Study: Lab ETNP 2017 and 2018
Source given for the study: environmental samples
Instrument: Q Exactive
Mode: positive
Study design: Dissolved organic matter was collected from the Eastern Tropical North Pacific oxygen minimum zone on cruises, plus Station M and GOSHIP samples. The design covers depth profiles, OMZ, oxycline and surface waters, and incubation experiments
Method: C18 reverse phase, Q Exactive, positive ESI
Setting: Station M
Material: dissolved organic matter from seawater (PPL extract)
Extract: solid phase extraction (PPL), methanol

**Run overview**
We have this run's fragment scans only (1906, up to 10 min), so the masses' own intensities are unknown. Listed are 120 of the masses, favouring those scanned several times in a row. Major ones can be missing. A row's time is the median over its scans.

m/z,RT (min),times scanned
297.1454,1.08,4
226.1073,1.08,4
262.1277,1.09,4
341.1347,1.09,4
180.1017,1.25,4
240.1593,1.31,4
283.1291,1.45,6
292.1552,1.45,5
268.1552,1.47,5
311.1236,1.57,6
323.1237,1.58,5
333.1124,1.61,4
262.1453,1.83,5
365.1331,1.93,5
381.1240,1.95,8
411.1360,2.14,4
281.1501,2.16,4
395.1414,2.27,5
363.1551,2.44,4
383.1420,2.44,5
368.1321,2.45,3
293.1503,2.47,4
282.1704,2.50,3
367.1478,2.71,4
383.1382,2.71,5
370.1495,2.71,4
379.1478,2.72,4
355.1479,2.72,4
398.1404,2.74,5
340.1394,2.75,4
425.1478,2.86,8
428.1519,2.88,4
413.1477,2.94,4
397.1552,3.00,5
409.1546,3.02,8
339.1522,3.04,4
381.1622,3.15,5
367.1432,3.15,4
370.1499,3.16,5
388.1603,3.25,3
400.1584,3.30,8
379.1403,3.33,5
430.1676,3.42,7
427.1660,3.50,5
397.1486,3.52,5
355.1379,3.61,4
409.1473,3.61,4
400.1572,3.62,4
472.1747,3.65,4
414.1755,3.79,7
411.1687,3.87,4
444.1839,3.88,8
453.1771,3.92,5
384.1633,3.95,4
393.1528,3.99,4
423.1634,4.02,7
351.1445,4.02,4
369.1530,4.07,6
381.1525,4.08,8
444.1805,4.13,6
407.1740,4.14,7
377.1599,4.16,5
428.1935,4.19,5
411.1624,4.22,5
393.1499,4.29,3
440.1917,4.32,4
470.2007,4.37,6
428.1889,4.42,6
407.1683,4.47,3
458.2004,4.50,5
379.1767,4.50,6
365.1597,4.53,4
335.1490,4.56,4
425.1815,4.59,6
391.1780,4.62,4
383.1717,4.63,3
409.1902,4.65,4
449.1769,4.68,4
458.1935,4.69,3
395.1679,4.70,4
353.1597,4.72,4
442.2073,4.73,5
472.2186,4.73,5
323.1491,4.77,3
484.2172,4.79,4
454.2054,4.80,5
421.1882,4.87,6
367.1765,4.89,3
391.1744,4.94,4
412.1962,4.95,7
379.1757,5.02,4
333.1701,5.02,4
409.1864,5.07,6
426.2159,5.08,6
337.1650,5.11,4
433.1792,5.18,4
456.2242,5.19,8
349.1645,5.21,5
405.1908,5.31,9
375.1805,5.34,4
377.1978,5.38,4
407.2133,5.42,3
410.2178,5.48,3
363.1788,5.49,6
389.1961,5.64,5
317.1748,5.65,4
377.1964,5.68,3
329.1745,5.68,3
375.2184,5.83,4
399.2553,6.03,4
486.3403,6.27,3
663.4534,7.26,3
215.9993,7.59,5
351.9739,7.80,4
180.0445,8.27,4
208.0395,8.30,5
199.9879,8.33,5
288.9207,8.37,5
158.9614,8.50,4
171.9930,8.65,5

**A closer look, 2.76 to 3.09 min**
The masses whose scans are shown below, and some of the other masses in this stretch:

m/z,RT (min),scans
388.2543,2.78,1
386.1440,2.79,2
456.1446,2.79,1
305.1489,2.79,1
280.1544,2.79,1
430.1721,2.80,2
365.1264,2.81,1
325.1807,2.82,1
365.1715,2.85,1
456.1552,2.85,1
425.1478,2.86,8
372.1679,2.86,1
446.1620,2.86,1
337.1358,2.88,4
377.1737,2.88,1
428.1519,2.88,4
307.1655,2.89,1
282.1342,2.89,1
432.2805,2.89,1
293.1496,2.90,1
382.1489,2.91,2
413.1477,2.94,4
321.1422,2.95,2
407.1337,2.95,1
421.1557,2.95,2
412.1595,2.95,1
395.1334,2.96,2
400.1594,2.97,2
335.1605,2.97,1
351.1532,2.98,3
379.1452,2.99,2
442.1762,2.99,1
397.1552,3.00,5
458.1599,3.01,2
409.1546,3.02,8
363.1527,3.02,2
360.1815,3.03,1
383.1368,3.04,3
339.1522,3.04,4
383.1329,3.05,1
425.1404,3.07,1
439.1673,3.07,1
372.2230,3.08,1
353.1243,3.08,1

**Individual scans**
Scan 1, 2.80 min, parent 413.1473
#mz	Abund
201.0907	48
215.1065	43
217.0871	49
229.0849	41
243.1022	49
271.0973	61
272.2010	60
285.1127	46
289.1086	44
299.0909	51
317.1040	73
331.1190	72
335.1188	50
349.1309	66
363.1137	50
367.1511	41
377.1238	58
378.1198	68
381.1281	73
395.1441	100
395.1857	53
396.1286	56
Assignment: Reads as calcium adduct ion (CaC15H32NO7Cl+).

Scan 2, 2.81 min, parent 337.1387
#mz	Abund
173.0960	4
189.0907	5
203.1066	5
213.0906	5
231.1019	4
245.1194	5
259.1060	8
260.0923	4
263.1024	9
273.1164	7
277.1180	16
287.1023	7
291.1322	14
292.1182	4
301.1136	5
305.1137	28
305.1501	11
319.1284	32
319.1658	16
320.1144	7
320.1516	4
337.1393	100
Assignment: Tentative composition C16H21N2O6+.
Assigned peaks:
- m/z 173.0960 C12H13O+
- m/z 189.0907 C12H13O2+
- m/z 203.1066 C13H15O2+
- m/z 213.0906 C14H13O2+
- m/z 231.1019 C14H15O3+
- m/z 259.1060 C11H17NO6+•
- m/z 260.0923 C14H14NO4+ loss of C2H7NO2
- m/z 263.1024 C13H15N2O4+ loss of C3H6O2
- m/z 277.1180 C14H17N2O4+ loss of C2H4O2
- m/z 287.1023 C15H15N2O4+
- m/z 292.1182 C15H18NO5+ loss of CH3NO
- m/z 305.1137 C15H17N2O5+ loss of CH4O
- m/z 319.1284 C16H19N2O5+ loss of H2O
- m/z 320.1144 C16H18NO6+ loss of NH3
- m/z 337.1393 C16H21N2O6+ (precursor)

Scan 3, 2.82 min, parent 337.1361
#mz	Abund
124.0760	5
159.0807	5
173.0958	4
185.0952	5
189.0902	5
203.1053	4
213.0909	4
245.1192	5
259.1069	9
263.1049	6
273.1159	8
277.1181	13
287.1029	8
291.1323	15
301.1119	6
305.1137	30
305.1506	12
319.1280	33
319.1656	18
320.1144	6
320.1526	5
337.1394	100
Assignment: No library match. No confident formula. Low-mass fragments fit 124.0760 C7H10NO+.

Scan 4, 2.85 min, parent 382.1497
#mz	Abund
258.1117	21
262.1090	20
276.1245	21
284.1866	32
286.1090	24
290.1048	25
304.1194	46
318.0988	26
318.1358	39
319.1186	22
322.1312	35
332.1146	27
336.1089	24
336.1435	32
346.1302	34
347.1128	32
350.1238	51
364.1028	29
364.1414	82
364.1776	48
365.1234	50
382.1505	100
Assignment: The ion is C18H24NO8+. A better scan would help confirm this.
Assigned peaks:
- m/z 258.1117 C15H16NO3+
- m/z 276.1245 C15H18NO4+
- m/z 286.1090 C16H16NO4+
- m/z 304.1194 C16H18NO5+ loss of C2H6O3
- m/z 318.0988 C16H16NO6+
- m/z 319.1186 C17H19O6+ loss of CH5NO2
- m/z 332.1146 C17H18NO6+
- m/z 336.1089 C16H18NO7+ loss of C2H6O
- m/z 336.1435 C17H22NO6+ loss of CH2O2
- m/z 346.1302 C18H20NO6+ loss of 2 H2O
- m/z 347.1128 C18H19O7+ loss of H2O + NH3
- m/z 350.1238 C17H20NO7+ loss of CH4O
- m/z 365.1234 C18H21O8+ loss of NH3
- m/z 382.1505 C18H24NO8+ (precursor)

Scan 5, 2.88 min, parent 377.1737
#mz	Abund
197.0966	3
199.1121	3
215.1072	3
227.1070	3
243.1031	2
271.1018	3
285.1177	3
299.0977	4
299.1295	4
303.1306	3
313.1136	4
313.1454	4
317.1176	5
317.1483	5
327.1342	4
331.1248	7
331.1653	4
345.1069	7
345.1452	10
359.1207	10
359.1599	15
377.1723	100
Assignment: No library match. No confident formula.

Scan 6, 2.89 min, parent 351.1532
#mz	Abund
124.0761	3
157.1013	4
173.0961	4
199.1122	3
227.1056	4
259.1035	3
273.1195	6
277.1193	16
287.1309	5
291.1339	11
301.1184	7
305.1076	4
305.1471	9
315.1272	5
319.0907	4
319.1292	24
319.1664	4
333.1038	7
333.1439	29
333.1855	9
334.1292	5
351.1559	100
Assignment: Tentative composition C17H23N2O6+.
Assigned peaks:
- m/z 124.0761 C7H10NO+
- m/z 157.1013 C12H13+
- m/z 173.0961 C12H13O+
- m/z 199.1122 C14H15O+
- m/z 273.1195 C12H19NO6+•
- m/z 277.1193 C14H17N2O4+ loss of C3H6O2
- m/z 291.1339 C15H19N2O4+ loss of C2H4O2
- m/z 301.1184 C16H17N2O4+
- m/z 319.1292 C16H19N2O5+ loss of CH4O
- m/z 333.1439 C17H21N2O5+ loss of H2O
- m/z 334.1292 C17H20NO6+ loss of NH3
- m/z 351.1559 C17H23N2O6+ (precursor)

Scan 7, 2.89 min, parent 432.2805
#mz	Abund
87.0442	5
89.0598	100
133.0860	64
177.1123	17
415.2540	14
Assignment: [M+NH4]+ of C18H38O10, probably Nonaethylene glycol, OCCOCCOCCOCCOCCOCCOCCOCCOCCO. Class: Organooxygen compounds.
Ranked candidates for C18H38O10 [M+NH4]+:
- Nonaethylene glycol, OCCOCCOCCOCCOCCOCCOCCOCCOCCO, p=0.88
- not listed, p=0.12
Assigned peaks:
- m/z 87.0442 C4H7O2+
- m/z 89.0598 C4H9O2+
- m/z 133.0860 C6H13O3+
- m/z 177.1123 C8H17O4+
- m/z 415.2540 C18H39O10+ loss of NH3

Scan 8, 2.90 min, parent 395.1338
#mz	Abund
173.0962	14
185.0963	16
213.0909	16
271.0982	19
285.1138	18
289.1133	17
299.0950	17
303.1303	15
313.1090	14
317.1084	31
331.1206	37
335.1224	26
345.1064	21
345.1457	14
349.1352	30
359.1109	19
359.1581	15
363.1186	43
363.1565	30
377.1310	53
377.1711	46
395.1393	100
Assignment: The ion is C19H23O9+. A better scan would help confirm this.

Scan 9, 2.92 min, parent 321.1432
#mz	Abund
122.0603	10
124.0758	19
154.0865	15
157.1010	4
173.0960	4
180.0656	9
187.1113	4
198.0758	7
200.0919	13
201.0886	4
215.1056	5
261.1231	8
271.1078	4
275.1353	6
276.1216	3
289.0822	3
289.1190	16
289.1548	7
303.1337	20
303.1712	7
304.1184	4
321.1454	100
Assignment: Tentative composition C16H21N2O5+. A better scan would help confirm this.
Ranked candidates for C16H22N2O6 [M+H-H2O]+:
- Pyriferine b, C=C1CCC(OC)C(=O)C1=C(O)C1(C)NC(=O)CCC(N)C(=O)O1, p=0.10
- not listed, p=0.90
Assigned peaks:
- m/z 122.0603 C7H8NO+
- m/z 124.0758 C7H10NO+
- m/z 154.0865 C8H12NO2+
- m/z 157.1010 C12H13+
- m/z 173.0960 C12H13O+
- m/z 180.0656 C9H10NO3+
- m/z 187.1113 C13H15O+
- m/z 198.0758 C9H12NO4+
- m/z 200.0919 C9H14NO4+
- m/z 261.1231 C14H17N2O3+ loss of C2H4O2
- m/z 271.1078 C15H15N2O3+
- m/z 289.1190 C15H17N2O4+ loss of CH4O
- m/z 303.1337 C16H19N2O4+ loss of H2O
- m/z 304.1184 C16H18NO5+ loss of NH3
- m/z 321.1454 C16H21N2O5+ (precursor)

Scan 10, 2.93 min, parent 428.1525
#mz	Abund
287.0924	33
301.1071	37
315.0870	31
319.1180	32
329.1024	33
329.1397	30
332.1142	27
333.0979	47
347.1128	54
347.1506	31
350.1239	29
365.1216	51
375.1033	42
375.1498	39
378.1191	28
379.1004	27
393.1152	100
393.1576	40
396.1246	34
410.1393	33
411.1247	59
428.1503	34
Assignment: The ion is C19H26NO10+.
Assigned peaks:
- m/z 287.0924 C16H15O5+
- m/z 301.1071 C17H17O5+
- m/z 315.0870 C17H15O6+
- m/z 319.1180 C17H19O6+
- m/z 329.1024 C18H17O6+
- m/z 332.1142 C17H18NO6+
- m/z 333.0979 C17H17O7+
- m/z 347.1128 C18H19O7+
- m/z 350.1239 C17H20NO7+ loss of C2H6O3
- m/z 365.1216 C18H21O8+ loss of CH5NO2
- m/z 378.1191 C18H20NO8+
- m/z 428.1503 C19H26NO10+ (precursor)

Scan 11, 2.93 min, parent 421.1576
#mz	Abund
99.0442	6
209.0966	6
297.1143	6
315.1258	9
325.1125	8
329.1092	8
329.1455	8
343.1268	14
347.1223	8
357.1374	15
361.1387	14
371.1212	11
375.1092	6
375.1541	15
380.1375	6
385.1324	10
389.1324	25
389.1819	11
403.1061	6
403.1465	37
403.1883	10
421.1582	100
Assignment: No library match. Tentative formulas, best first: C24H25N2O3S+ 0.74. Top candidate: [M+H]+ of C24H24N2O3S. If C24H25N2O3S+: assigned product ions: 403.1465 C24H23N2O2S+, 389.1324 C23H21N2O2S+, 375.1541 C23H23N2OS+, 371.1212 C23H19N2OS+, 361.1387 C22H21N2OS+, 347.1223 C21H19N2OS+, 343.1268 C22H19N2S+, 99.0442 C5H7O2+. Mass differences fit H2O to 403.1465, CH4O to 389.1324.

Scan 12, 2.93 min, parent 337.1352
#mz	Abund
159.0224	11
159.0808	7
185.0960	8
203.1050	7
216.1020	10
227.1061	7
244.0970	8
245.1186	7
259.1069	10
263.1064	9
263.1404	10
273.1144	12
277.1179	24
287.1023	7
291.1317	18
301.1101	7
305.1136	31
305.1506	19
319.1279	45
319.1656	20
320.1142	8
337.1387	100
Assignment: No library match. No confident formula.

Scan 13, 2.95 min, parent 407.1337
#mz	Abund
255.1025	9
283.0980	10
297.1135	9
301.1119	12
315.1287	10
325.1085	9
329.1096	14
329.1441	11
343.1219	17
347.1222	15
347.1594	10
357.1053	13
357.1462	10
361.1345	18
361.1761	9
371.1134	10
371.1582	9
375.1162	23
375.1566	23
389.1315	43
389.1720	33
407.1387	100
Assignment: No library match. No confident formula. Mass differences fit HCl to 371.1582, 2 H2O to 371.1134.

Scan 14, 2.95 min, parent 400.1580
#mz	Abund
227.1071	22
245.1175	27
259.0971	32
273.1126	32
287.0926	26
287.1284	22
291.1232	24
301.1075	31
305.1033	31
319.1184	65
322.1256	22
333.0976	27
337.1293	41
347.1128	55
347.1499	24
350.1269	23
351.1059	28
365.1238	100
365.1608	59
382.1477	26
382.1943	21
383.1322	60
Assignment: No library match. No confident formula. Mass differences fit NH3 to 383.1322, H2O to 382.1477.

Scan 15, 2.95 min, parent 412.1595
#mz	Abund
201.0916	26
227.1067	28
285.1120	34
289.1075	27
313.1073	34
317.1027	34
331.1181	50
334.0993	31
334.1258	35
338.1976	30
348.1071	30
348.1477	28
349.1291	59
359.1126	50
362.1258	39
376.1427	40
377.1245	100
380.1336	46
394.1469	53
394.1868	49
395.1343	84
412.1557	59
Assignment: The ion is C19H26NO9+.
Assigned peaks:
- m/z 201.0916 C13H13O2+
- m/z 227.1067 C15H15O2+
- m/z 285.1120 C17H17O4+
- m/z 289.1075 C16H17O5+
- m/z 313.1073 C18H17O5+
- m/z 317.1027 C17H17O6+
- m/z 331.1181 C18H19O6+
- m/z 334.1258 C14H22O9+•
- m/z 348.1071 C17H18NO7+
- m/z 349.1291 C18H21O7+ loss of CH5NO2
- m/z 359.1126 C19H19O7+ loss of 2 H2O + NH3
- m/z 377.1245 C19H21O8+ loss of H2O + NH3
- m/z 380.1336 C18H22NO8+ loss of CH4O
- m/z 395.1343 C19H23O9+ loss of NH3
- m/z 412.1557 C19H26NO9+ (precursor)

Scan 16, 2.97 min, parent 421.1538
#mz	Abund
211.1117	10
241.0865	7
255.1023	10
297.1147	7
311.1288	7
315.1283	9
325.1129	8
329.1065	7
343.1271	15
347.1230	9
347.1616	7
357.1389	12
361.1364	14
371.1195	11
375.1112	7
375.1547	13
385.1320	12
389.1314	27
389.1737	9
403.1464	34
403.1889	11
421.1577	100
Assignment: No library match. No confident formula. Mass differences fit 2 H2O to 385.1320, C2H6O to 375.1112, CH2O2 + H2O to 357.1389.

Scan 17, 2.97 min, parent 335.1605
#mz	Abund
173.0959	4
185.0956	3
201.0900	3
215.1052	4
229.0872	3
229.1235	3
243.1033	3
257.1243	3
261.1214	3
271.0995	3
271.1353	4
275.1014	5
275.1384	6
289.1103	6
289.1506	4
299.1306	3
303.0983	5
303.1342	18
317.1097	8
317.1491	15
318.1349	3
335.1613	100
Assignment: The ion is C17H23N2O5+. A better scan would help confirm this.
Assigned peaks:
- m/z 173.0959 C12H13O+
- m/z 185.0956 C13H13O+
- m/z 229.0872 C14H13O3+
- m/z 229.1235 C15H17O2+
- m/z 275.1384 C15H19N2O3+ loss of C2H4O2
- m/z 303.1342 C16H19N2O4+ loss of CH4O
- m/z 317.1491 C17H21N2O4+ loss of H2O
- m/z 318.1349 C17H20NO5+ loss of NH3
- m/z 335.1613 C17H23N2O5+ (precursor)

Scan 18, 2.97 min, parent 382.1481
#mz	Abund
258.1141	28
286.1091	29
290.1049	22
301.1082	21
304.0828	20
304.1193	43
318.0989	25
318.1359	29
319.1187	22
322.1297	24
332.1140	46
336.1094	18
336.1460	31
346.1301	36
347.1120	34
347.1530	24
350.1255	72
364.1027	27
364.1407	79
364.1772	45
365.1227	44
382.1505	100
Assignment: C18H24NO8+; most likely C18H23NO8 as [M+H]+. No structure assigned.
Assigned peaks:
- m/z 301.1082 C17H17O5+
- m/z 304.0828 C15H14NO6+
- m/z 304.1193 C16H18NO5+ loss of C2H6O3
- m/z 318.0989 C16H16NO6+
- m/z 319.1187 C17H19O6+ loss of CH5NO2
- m/z 322.1297 C16H20NO6+ loss of C2H4O2
- m/z 332.1140 C17H18NO6+
- m/z 336.1094 C16H18NO7+ loss of C2H6O
- m/z 336.1460 C17H22NO6+ loss of CH2O2
- m/z 346.1301 C18H20NO6+ loss of 2 H2O
- m/z 347.1120 C18H19O7+ loss of H2O + NH3
- m/z 364.1407 C18H22NO7+ loss of H2O
- m/z 365.1227 C18H21O8+ loss of NH3
- m/z 382.1505 C18H24NO8+ (precursor)

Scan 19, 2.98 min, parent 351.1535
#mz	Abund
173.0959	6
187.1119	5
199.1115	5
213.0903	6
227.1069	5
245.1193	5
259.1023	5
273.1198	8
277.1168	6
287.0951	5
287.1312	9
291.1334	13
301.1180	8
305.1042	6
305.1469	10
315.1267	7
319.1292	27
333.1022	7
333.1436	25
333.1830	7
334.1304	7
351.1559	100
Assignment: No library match. Tentative formulas, best first: C17H23N2O6+ 0.67. Top candidate: [M+H]+ of C17H22N2O6. If C17H23N2O6+: assigned product ions: 334.1304 C17H20NO6+, 333.1436 C17H21N2O5+, 319.1292 C16H19N2O5+, 301.1180 C16H17N2O4+, 291.1334 C15H19N2O4+, 227.1069 C15H15O2+, 213.0903 C14H13O2+, 199.1115 C14H15O+, 187.1119 C13H15O+, 173.0959 C12H13O+. Mass differences fit H2O to 333.1436, C2H4O2 to 291.1334.

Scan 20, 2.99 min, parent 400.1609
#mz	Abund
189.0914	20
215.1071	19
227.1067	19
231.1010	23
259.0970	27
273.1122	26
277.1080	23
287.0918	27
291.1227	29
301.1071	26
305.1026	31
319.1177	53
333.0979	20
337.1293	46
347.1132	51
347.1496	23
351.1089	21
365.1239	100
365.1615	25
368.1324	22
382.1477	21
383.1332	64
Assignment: The ion is C18H26NO9+.
Assigned peaks:
- m/z 189.0914 C12H13O2+
- m/z 215.1071 C14H15O2+
- m/z 227.1067 C15H15O2+
- m/z 231.1010 C14H15O3+
- m/z 259.0970 C15H15O4+
- m/z 273.1122 C16H17O4+
- m/z 277.1080 C15H17O5+
- m/z 287.0918 C16H15O5+
- m/z 291.1227 C16H19O5+
- m/z 301.1071 C17H17O5+
- m/z 305.1026 C16H17O6+
- m/z 319.1177 C17H19O6+
- m/z 333.0979 C17H17O7+
- m/z 337.1293 C17H21O7+ loss of CH5NO2
- m/z 347.1132 C18H19O7+ loss of 2 H2O + NH3
- m/z 351.1089 C17H19O8+
- m/z 365.1239 C18H21O8+ loss of H2O + NH3
- m/z 368.1324 C17H22NO8+ loss of CH4O
- m/z 383.1332 C18H23O9+ loss of NH3

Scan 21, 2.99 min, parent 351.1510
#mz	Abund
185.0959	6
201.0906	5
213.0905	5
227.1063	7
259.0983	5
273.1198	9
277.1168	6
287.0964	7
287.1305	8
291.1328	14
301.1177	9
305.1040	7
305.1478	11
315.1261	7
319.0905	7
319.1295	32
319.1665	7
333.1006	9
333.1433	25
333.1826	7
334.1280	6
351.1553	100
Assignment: Reads as calcium adduct ion (CaC12H29N3O4S+).

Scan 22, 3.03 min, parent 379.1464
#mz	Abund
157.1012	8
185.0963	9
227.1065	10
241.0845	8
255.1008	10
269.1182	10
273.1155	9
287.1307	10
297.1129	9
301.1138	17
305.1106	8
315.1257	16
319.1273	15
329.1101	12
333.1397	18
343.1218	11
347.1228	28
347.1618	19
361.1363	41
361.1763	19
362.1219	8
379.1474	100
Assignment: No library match. No confident formula. Mass differences fit H2O to 361.1363. Low-mass fragments fit 157.1012 C12H13+.

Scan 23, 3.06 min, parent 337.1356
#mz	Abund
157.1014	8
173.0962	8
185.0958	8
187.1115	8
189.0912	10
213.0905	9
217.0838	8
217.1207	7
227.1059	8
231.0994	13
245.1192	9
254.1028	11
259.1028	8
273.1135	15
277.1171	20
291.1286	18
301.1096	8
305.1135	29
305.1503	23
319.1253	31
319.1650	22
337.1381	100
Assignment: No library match. No confident formula. Mass differences fit H2O to 319.1253. Low-mass fragments fit 157.1014 C12H13+.

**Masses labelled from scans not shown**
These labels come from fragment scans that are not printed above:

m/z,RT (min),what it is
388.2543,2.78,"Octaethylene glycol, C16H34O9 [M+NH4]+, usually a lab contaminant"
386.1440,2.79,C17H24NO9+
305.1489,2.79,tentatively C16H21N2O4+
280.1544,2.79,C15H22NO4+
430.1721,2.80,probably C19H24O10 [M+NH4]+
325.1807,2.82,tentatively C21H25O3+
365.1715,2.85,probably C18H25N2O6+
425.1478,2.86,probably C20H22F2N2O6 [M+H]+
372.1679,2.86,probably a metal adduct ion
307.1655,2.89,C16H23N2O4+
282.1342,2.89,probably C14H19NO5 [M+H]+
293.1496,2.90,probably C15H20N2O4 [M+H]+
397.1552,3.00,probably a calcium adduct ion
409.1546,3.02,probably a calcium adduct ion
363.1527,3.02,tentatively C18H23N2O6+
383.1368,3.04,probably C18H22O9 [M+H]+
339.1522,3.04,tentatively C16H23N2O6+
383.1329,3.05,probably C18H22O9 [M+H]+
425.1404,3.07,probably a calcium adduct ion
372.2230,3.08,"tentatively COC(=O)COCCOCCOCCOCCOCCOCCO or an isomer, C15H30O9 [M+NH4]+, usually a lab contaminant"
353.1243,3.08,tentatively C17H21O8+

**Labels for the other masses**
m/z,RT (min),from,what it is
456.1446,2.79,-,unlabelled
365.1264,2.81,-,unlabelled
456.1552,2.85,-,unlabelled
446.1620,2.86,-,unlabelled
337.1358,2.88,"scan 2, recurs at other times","tentatively C16H21N2O6+ (perhaps background, or a peak's tail)"
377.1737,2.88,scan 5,unlabelled
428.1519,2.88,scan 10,C19H26NO10+
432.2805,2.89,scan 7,"likely Nonaethylene glycol, C18H38O10 [M+NH4]+, usually a lab contaminant"
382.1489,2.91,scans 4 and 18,probably C18H23NO8 [M+H]+
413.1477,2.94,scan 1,probably a calcium adduct ion
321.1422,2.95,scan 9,tentatively C16H21N2O5+
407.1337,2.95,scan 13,unlabelled
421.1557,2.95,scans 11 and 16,unlabelled
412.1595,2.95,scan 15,C19H26NO9+
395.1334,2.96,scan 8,probably C19H23O9+
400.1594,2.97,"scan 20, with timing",probably [M+NH4]+ of the molecule that gives 383.1329 (C18H22O9)
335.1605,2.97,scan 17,probably C17H23N2O5+
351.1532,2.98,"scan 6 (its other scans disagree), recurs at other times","tentatively C17H23N2O6+ (perhaps background, or a peak's tail)"
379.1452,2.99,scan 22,unlabelled
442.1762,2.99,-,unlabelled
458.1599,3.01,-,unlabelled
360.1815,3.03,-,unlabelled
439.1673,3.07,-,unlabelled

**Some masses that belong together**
- At 3.05 min, 2 masses probably come from one molecule, C18H22O9: 383.1329 [M+H]+ and 400.1594 [M+NH4]+.